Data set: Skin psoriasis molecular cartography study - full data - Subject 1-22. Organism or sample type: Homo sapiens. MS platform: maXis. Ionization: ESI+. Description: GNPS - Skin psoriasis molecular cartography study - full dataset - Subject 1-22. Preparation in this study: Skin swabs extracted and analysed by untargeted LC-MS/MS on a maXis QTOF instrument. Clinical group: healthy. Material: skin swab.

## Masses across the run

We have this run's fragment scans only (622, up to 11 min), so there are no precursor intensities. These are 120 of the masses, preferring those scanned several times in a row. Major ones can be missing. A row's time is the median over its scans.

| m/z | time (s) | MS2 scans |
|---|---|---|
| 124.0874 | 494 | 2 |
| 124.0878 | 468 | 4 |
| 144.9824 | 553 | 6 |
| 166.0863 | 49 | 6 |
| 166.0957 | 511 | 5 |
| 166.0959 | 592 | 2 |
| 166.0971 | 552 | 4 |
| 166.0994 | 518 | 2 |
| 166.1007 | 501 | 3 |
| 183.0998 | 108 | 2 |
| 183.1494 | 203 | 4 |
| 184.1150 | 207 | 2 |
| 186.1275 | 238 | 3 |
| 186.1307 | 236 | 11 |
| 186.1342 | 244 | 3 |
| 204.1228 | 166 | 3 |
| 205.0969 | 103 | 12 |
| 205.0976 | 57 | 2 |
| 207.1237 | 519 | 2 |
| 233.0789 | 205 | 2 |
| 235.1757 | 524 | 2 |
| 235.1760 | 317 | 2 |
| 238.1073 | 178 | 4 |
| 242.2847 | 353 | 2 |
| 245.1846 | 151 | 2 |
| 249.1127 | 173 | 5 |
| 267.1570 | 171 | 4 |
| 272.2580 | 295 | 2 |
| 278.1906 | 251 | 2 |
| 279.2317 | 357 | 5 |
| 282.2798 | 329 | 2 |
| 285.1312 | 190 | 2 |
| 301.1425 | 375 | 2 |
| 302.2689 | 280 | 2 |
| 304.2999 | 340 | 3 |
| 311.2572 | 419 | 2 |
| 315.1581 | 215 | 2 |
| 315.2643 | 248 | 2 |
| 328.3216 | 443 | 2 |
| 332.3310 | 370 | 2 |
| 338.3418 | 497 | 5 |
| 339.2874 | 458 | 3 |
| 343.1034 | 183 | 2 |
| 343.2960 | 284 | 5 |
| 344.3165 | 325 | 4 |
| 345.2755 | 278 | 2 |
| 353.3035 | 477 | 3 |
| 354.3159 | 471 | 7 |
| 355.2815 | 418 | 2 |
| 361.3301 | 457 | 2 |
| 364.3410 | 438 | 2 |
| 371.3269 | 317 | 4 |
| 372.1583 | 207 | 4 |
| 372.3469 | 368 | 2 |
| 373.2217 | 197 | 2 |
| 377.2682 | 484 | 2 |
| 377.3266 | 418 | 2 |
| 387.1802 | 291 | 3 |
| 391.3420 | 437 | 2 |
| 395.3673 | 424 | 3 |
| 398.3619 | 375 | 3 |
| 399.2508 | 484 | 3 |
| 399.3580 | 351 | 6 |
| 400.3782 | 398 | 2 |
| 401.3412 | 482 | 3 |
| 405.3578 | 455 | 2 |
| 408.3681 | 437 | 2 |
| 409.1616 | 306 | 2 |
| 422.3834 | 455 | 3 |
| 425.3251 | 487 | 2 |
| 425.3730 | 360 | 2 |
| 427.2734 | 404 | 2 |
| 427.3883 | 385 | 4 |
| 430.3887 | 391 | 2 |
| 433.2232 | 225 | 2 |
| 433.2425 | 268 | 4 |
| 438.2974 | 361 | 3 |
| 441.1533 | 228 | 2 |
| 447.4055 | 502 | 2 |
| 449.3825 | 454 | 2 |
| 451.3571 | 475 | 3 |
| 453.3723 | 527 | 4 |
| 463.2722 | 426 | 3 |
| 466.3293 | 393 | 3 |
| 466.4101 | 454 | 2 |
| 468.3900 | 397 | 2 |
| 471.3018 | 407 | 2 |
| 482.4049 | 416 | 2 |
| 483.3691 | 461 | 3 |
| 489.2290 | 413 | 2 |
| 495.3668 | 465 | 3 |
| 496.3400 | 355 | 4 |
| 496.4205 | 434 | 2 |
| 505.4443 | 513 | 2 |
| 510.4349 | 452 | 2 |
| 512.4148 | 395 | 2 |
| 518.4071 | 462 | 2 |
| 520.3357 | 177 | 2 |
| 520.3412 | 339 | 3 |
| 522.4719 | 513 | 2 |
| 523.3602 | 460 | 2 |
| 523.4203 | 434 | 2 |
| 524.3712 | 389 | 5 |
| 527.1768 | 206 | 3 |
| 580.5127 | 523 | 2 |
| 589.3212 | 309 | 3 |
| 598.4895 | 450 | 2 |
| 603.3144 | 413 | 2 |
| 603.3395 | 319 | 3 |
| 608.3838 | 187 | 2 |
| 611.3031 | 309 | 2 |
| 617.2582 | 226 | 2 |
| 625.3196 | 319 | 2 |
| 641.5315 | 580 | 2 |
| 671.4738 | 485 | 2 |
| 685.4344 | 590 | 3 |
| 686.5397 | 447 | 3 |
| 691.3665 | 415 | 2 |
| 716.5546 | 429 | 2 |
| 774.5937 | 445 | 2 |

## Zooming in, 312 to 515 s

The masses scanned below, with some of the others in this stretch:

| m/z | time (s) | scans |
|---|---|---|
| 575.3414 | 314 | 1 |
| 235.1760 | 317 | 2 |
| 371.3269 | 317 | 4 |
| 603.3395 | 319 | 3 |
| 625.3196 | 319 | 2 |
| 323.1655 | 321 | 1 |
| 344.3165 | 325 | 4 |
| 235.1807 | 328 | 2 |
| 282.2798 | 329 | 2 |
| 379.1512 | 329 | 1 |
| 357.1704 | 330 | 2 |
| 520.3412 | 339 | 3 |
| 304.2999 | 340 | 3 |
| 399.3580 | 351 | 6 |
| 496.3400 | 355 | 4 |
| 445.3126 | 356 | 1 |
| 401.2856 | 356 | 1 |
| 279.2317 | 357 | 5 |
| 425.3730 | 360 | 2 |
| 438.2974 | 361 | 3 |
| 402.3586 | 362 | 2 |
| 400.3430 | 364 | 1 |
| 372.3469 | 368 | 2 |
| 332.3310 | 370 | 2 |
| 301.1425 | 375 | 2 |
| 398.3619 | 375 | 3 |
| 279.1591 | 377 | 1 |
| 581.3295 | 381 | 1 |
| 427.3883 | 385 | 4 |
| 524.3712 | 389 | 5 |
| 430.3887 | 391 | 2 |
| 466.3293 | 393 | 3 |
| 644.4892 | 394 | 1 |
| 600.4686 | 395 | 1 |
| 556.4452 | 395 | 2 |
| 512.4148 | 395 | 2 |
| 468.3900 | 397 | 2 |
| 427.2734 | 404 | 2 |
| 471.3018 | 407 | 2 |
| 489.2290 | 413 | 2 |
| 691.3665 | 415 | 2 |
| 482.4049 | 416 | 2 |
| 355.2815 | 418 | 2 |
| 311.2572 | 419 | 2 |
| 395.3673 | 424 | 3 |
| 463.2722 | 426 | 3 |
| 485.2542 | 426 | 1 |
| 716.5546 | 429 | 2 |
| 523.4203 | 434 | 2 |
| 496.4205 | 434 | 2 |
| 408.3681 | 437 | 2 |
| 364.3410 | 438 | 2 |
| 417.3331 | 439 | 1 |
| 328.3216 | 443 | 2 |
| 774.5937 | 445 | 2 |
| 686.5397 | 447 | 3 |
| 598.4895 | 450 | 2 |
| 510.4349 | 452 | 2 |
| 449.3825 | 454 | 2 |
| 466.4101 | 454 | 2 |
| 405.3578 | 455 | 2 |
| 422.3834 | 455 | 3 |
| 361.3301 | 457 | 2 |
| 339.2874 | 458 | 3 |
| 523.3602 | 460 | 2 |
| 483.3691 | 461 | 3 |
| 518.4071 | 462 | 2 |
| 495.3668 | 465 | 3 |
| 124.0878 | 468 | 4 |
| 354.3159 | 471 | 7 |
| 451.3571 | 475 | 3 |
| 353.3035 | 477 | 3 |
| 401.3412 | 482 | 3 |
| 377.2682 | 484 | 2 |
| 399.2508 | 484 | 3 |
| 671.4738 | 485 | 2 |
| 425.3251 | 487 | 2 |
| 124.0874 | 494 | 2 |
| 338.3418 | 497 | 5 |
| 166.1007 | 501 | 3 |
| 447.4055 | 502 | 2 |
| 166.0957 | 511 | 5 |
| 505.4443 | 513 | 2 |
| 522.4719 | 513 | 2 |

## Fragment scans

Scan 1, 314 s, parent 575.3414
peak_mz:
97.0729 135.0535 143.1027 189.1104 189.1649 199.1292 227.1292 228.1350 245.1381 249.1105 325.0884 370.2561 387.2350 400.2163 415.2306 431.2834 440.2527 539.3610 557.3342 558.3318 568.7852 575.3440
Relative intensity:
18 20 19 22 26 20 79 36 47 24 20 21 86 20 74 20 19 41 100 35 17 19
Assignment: Best ion formula, uncertain: C29H51O11+.
Peaks: 575.3440 C29H51O11+ precursor; 557.3342 C29H49O10+ (H2O lost); 440.2527 C27H36O5+•; 415.2306 C21H35O8+; 387.2350 C20H35O7+; 249.1105 C14H17O4+; 245.1381 C12H21O5+; 227.1292 C12H19O4+; 189.1649 C14H21+

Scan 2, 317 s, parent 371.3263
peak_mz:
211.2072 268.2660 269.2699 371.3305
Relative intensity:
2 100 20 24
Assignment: Best ion formula, uncertain: C21H43N2O3+. A better scan would help confirm this.

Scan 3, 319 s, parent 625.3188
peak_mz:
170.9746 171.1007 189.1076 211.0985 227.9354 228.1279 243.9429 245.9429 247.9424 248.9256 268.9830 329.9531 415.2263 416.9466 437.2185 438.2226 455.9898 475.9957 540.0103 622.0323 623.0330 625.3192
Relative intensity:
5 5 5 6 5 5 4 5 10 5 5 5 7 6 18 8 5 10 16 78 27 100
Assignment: Ion formula C30H50NaO12+; adduct and structure open. Some main peaks are unassigned, so the spectrum may be mixed.

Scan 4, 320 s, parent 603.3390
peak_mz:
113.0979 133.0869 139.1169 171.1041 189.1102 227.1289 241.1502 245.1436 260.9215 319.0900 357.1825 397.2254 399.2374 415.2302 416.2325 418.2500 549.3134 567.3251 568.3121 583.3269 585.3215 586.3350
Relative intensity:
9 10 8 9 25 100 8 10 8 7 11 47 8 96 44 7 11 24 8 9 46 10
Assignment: Best ion formula, uncertain: C30H51O12+. A better scan would help confirm this.

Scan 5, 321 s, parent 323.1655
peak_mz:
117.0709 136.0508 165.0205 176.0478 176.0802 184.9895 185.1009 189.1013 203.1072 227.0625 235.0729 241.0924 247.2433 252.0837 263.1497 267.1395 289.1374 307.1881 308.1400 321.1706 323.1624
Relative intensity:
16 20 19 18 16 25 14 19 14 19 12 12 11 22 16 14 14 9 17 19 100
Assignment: Best ion formula, uncertain: C21H23O3+. A better scan would help confirm this.

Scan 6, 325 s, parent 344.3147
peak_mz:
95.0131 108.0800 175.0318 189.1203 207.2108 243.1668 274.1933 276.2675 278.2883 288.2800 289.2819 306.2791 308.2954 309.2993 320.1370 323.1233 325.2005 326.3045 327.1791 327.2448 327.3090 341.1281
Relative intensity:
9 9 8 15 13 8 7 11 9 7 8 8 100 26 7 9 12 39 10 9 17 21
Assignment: C20H42NO3+; most likely C20H41NO3 as [M+H]+. No structure assigned. Estimated probability 0.78.
Peaks: 326.3045 C20H40NO2+ (H2O lost); 308.2954 C20H38NO+ (2 H2O lost); 276.2675 C19H34N+; 108.0800 C7H10N+

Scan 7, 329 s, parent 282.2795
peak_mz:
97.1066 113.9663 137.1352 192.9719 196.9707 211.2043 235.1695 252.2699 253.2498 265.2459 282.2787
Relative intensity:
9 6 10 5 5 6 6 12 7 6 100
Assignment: C18H36NO+; most likely C18H35NO as [M+H]+. No structure assigned.

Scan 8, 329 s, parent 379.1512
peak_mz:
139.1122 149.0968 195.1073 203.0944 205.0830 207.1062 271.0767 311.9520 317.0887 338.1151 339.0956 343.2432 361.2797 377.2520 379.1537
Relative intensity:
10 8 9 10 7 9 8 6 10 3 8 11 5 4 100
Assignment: Best ion formula, uncertain: C21H24NaO5+. This ion alone may not settle the call.

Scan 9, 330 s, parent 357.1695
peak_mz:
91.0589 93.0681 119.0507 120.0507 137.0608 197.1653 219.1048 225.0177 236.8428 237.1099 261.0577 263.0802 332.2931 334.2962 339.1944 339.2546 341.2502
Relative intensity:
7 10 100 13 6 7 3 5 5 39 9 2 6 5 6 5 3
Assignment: Best ion formula, uncertain: C21H25O5+. A better scan would help confirm this. Some main peaks are unassigned, so the spectrum may be mixed.

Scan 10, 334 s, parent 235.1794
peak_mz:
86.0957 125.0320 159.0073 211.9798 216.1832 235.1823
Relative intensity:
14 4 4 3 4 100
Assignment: C14H23N2O+; most likely C14H22N2O as [M+H]+. No structure assigned.

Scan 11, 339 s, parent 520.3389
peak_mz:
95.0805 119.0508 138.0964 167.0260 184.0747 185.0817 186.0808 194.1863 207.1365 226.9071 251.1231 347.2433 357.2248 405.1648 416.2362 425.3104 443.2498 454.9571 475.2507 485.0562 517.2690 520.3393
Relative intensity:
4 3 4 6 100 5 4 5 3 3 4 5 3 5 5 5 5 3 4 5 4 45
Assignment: Likely the lipid LPC 18:2 (C26H50NO7P, [M+H]+). Estimated probability 0.75.
Peaks: 520.3393 C26H51NO7P+ precursor; 185.0817 C9H13O4+; 184.0747 C12H10NO+

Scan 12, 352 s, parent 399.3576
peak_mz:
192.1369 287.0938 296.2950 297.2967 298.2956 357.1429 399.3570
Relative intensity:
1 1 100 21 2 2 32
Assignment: [M+H]+ of C23H46N2O3; probably pendecamaine, CCCCCCCCCCCCCCCC(=O)NCCC[N+](C)(C)CC(=O)[O-] or a near isomer. Estimated probability 0.80. Likely class: Carboxylic acids and derivatives.
Peaks: 399.3570 C23H47N2O3+ precursor; 296.2950 C19H38NO+

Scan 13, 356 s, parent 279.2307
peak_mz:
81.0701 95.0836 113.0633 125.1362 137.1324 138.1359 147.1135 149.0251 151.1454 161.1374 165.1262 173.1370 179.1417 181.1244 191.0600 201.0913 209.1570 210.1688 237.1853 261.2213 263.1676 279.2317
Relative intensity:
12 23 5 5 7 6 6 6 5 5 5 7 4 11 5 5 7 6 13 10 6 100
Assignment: Ion formula C18H31O2+; adduct and structure open.

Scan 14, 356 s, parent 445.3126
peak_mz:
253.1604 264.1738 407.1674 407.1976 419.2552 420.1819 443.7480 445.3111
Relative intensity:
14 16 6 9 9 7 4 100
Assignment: Ion formula C22H46NaO7+; adduct and structure open. This ion alone may not settle the call.

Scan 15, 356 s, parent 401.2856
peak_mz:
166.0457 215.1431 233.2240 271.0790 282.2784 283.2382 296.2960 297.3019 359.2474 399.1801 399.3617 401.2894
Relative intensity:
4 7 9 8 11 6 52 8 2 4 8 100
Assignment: Best ion formula, uncertain: C20H42NaO6+. This ion alone may not settle the call.

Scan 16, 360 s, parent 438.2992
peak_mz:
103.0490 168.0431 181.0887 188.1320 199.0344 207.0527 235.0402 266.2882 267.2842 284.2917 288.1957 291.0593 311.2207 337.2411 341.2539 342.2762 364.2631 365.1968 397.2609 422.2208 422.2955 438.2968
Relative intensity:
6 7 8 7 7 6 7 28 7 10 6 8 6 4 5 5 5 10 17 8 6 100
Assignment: Ion formula C21H45NO6P+; adduct and structure open. A better scan would help confirm this.

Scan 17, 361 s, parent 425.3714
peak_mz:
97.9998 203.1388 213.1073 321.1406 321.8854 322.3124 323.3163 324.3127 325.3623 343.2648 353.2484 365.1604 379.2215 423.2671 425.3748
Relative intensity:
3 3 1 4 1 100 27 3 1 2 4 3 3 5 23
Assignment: Tentatively CCCCCCCCC=CCCCCCCCC(=O)NCCC[N+](C)(C)CC(=O)[O-] or a related isomer (C25H48N2O3, [M+H]+). Estimated probability 0.68.
Peaks: 425.3748 C25H49N2O3+ precursor; 322.3124 C21H40NO+

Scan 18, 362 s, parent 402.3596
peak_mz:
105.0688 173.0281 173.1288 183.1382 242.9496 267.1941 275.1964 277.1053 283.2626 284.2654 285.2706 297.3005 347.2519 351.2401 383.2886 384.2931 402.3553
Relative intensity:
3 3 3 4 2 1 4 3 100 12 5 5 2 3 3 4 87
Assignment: Best ion formula, uncertain: C23H48NO4+. A better scan would help confirm this. Estimated probability 0.87.
Peaks: 402.3553 C23H48NO4+ precursor; 283.2626 C18H35O2+

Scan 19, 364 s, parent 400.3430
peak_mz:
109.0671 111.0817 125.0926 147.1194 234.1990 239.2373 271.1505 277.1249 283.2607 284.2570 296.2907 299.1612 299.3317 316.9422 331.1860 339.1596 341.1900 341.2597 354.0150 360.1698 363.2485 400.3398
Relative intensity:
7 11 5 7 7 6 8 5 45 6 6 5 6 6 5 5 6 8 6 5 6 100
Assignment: Best ion formula, uncertain: C23H46NO4+.

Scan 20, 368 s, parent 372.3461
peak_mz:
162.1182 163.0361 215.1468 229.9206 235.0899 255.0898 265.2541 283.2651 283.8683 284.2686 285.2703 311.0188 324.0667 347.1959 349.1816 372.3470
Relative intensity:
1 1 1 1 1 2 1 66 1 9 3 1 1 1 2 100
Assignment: Ion formula C22H46NO3+; adduct and structure open. A better scan would help confirm this. Estimated probability 0.97.
Peaks: 372.3470 C22H46NO3+ precursor; 283.2651 C18H35O2+ (C4H11NO lost)

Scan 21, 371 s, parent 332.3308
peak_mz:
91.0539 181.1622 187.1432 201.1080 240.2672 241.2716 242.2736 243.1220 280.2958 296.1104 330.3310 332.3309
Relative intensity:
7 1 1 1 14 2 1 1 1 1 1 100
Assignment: Tentatively Benzyl-dimethyl-tetradecylammonium, CCCCCCCCCCCCCC[N+](C)(C)Cc1ccccc1 or a related isomer (C23H42N, [M]+). Estimated probability 0.58. Likely class: Benzene and substituted derivatives. A better scan would help confirm this.
Peaks: 332.3309 C23H42N+ precursor; 240.2672 C16H34N+ (C7H8 lost); 91.0539 C7H7+

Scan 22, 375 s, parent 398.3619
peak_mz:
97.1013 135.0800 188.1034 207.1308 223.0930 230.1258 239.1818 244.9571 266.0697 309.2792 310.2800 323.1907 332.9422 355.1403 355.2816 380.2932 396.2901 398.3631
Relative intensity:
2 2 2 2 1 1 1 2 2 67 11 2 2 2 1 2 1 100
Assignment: Ion formula C24H48NO3+; adduct and structure open. A better scan would help confirm this. Estimated probability 0.91.
Peaks: 398.3631 C24H48NO3+ precursor; 309.2792 C20H37O2+ (C4H11NO lost)

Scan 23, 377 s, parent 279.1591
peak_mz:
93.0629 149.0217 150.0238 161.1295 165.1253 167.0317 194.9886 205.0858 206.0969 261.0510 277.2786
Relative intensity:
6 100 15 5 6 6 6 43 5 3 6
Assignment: Ion formula C16H23O4+; adduct and structure open. A better scan would help confirm this. Some main peaks are unassigned, so the spectrum may be mixed.

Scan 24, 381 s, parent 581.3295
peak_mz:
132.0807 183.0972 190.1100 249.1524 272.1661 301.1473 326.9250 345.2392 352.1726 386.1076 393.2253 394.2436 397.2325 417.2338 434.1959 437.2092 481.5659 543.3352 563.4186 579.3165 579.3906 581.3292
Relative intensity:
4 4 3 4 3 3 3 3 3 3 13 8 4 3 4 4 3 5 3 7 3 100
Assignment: Best ion formula, uncertain: C29H50NaO10+. This ion alone may not settle the call.

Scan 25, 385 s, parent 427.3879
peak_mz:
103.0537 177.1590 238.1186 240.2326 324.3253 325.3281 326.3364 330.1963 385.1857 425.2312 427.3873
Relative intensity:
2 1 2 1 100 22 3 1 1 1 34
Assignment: Tentatively carboxymethyl-dimethyl-[3-(octadecanoylamino)propyl]azanium, CCCCCCCCCCCCCCCCCC(=O)NCCC[N+](C)(C)CC(=O)[O-] or a related isomer (C25H50N2O3, [M+H]+). Estimated probability 0.69.
Peaks: 427.3873 C25H51N2O3+ precursor; 324.3253 C21H42NO+

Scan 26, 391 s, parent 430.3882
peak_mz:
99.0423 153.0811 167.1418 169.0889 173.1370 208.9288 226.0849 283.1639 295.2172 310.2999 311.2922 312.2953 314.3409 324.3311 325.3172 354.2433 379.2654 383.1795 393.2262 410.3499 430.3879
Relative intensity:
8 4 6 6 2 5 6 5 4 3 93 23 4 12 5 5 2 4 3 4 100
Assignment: Best ion formula, uncertain: C25H52NO4+. Estimated probability 0.62.
Peaks: 430.3879 C25H52NO4+ precursor; 311.2922 C20H39O2+; 167.1418 C11H19O+

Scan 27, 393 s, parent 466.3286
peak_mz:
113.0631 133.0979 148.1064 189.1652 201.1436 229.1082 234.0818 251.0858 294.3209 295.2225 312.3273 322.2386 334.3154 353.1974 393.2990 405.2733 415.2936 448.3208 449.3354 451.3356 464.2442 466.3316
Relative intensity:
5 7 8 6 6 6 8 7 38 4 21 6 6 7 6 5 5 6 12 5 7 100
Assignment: Ion formula C23H49NO6P+; adduct and structure open.

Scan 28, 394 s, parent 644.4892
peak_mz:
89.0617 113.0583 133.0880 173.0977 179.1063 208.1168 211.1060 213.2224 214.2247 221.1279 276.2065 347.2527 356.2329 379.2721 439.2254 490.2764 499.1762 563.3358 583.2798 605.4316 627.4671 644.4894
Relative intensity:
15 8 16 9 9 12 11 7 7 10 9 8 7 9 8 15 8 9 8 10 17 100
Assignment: Best ion formula, uncertain: C32H70NO11+. A better scan would help confirm this.

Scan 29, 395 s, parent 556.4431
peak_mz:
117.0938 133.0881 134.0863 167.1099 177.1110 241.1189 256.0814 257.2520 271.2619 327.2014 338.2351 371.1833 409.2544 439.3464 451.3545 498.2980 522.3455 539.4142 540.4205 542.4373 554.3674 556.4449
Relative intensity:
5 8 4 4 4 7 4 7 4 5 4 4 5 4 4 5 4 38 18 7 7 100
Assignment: Best ion formula, uncertain: C28H62NO9+. A better scan would help confirm this.

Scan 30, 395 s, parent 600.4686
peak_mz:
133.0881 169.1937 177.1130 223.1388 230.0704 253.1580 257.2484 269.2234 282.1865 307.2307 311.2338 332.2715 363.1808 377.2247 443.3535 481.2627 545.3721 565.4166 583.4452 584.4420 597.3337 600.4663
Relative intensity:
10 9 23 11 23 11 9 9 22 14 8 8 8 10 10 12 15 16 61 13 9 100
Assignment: Ion formula C30H66NO10+; adduct and structure open. A better scan would help confirm this.

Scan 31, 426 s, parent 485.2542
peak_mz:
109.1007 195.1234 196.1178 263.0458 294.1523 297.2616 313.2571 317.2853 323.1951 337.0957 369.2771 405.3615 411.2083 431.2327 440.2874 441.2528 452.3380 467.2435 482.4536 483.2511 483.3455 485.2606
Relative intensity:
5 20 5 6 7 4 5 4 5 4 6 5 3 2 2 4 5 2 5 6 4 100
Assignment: Neutral losses: H2O to 467.2435. Small ions: 109.1007 C8H13+.

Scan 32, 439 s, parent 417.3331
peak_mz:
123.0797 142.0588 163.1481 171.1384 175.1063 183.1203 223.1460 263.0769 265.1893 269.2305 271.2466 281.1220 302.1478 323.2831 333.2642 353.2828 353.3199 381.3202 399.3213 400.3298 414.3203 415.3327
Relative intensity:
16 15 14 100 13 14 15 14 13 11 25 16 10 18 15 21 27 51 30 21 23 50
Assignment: Best ion formula, uncertain: C27H45O3+. A better scan would help confirm this. Some main peaks are unassigned, so the spectrum may be mixed.

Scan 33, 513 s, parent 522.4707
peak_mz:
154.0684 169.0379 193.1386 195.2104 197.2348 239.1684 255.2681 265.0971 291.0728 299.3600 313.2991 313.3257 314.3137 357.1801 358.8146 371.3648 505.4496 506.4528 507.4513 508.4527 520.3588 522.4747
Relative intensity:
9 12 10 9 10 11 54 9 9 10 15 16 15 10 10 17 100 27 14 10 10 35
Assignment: Best ion formula, uncertain: C29H64NO6+. This ion alone may not settle the call.

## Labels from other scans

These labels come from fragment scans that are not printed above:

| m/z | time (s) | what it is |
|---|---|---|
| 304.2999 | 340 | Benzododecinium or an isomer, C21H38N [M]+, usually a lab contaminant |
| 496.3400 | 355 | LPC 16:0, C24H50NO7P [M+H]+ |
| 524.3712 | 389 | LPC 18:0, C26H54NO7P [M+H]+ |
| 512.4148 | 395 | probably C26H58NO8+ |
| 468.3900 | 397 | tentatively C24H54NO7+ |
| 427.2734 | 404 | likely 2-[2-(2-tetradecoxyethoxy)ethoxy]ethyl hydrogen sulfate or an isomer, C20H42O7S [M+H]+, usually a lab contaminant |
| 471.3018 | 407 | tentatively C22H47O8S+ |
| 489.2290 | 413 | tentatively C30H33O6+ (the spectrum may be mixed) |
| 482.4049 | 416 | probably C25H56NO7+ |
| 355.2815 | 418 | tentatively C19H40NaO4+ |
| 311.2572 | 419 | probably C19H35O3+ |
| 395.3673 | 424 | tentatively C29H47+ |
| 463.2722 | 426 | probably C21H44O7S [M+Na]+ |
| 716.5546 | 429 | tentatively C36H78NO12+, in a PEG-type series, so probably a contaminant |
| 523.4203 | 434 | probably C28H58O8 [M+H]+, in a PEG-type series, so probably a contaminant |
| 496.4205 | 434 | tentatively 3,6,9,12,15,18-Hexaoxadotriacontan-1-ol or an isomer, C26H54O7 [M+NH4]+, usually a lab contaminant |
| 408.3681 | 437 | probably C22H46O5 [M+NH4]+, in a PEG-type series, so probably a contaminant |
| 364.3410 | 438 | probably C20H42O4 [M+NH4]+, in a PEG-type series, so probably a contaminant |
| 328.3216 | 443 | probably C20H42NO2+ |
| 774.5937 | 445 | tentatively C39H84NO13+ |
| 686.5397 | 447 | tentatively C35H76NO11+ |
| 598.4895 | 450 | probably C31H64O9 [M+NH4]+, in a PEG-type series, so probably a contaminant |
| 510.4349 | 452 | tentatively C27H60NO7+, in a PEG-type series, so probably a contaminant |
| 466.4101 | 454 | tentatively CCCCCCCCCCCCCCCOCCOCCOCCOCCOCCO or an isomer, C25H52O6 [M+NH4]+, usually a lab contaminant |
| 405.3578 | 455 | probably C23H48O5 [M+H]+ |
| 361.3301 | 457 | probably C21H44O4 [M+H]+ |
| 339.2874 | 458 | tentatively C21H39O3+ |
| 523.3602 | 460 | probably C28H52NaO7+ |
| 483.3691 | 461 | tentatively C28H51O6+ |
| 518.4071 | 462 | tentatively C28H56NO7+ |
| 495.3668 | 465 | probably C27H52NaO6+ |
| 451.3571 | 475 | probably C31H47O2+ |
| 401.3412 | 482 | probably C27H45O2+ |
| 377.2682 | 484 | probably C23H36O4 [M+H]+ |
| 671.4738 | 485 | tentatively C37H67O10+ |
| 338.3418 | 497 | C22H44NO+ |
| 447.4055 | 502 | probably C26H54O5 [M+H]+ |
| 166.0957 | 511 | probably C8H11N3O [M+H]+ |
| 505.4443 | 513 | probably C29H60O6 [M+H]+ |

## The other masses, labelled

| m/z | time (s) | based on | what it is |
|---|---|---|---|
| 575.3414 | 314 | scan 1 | tentatively C29H51O11+ |
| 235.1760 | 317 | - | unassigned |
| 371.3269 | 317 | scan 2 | tentatively C21H43N2O3+ |
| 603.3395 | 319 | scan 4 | tentatively C30H51O12+ |
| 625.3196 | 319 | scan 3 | probably C30H50NaO12+ (the spectrum may be mixed) |
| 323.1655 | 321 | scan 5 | tentatively C21H23O3+ |
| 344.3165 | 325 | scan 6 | probably C20H41NO3 [M+H]+ |
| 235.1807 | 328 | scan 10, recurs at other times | probably C14H22N2O [M+H]+ (perhaps background, or a peak's tail) |
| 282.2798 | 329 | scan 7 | probably C18H35NO [M+H]+ |
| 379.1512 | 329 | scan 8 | tentatively C21H24NaO5+ |
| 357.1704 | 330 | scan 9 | tentatively C21H25O5+ (the spectrum may be mixed) |
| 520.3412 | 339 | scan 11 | likely LPC 18:2, C26H50NO7P [M+H]+ |
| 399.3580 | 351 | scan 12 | likely pendecamaine or an isomer, C23H46N2O3 [M+H]+, usually a lab contaminant |
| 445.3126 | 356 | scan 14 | probably C22H46NaO7+ |
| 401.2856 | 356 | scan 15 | tentatively C20H42NaO6+ |
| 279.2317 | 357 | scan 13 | probably C18H31O2+ |
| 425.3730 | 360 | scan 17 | tentatively CCCCCCCCC=CCCCCCCCC(=O)NCCC[N+](C)(C)CC(=O)[O-] or an isomer, C25H48N2O3 [M+H]+, usually a lab contaminant |
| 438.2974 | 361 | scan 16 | probably C21H45NO6P+ |
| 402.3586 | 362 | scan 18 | tentatively C23H48NO4+ |
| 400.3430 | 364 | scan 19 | tentatively C23H46NO4+ |
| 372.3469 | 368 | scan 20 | probably C22H46NO3+ |
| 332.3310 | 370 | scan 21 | tentatively Benzyl-dimethyl-tetradecylammonium or an isomer, C23H42N [M]+, usually a lab contaminant |
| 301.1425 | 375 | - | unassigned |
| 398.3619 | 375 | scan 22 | probably C24H48NO3+ |
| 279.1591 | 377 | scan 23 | probably C16H23O4+ (the spectrum may be mixed) |
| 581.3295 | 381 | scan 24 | tentatively C29H50NaO10+ |
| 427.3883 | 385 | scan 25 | tentatively carboxymethyl-dimethyl-[3-(octadecanoylamino)propyl]azanium or an isomer, C25H50N2O3 [M+H]+, usually a lab contaminant |
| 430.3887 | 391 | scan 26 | tentatively C25H52NO4+ |
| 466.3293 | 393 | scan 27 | probably C23H49NO6P+ |
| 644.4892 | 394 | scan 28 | tentatively C32H70NO11+ |
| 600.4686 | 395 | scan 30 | probably C30H66NO10+ |
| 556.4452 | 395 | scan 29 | tentatively C28H62NO9+ |
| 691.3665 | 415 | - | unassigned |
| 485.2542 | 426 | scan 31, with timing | probably [M+2Na-H]+ of the molecule that gives 463.2722 (C21H44O7S) |
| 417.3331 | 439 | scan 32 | tentatively C27H45O3+ (the spectrum may be mixed) |
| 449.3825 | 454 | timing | probably [M+H]+ of the molecule that gives 466.4101 (tentatively CCCCCCCCCCCCCCCOCCOCCOCCOCCOCCO or an isomer), usually a lab contaminant |
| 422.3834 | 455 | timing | probably [M+NH4]+ of the molecule that gives 405.3578 (C23H48O5) |
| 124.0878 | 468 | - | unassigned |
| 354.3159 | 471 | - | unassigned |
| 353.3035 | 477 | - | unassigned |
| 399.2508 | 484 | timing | probably [M+Na]+ of the molecule that gives 377.2682 (C23H36O4) |
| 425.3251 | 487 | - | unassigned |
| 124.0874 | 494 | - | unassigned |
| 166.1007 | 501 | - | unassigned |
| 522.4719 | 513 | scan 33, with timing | probably [M+NH4]+ of the molecule that gives 505.4443 (C29H60O6) |

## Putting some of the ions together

- At 426 s, 2 masses probably come from one molecule, C21H44O7S: 463.2722 [M+Na]+ and 485.2542 [M+2Na-H]+.
- At 454 s, 2 masses probably come from one molecule, tentatively CCCCCCCCCCCCCCCOCCOCCOCCOCCOCCO or an isomer (C25H52O6), usually a lab contaminant: 466.4101 [M+NH4]+ and 449.3825 [M+H]+.
- At 455 s, 2 masses probably come from one molecule, C23H48O5: 405.3578 [M+H]+ and 422.3834 [M+NH4]+.
- At 484 s, 2 masses probably come from one molecule, C23H36O4: 377.2682 [M+H]+ and 399.2508 [M+Na]+.
- At 513 s, 2 masses probably come from one molecule, C29H60O6: 505.4443 [M+H]+ and 522.4719 [M+NH4]+.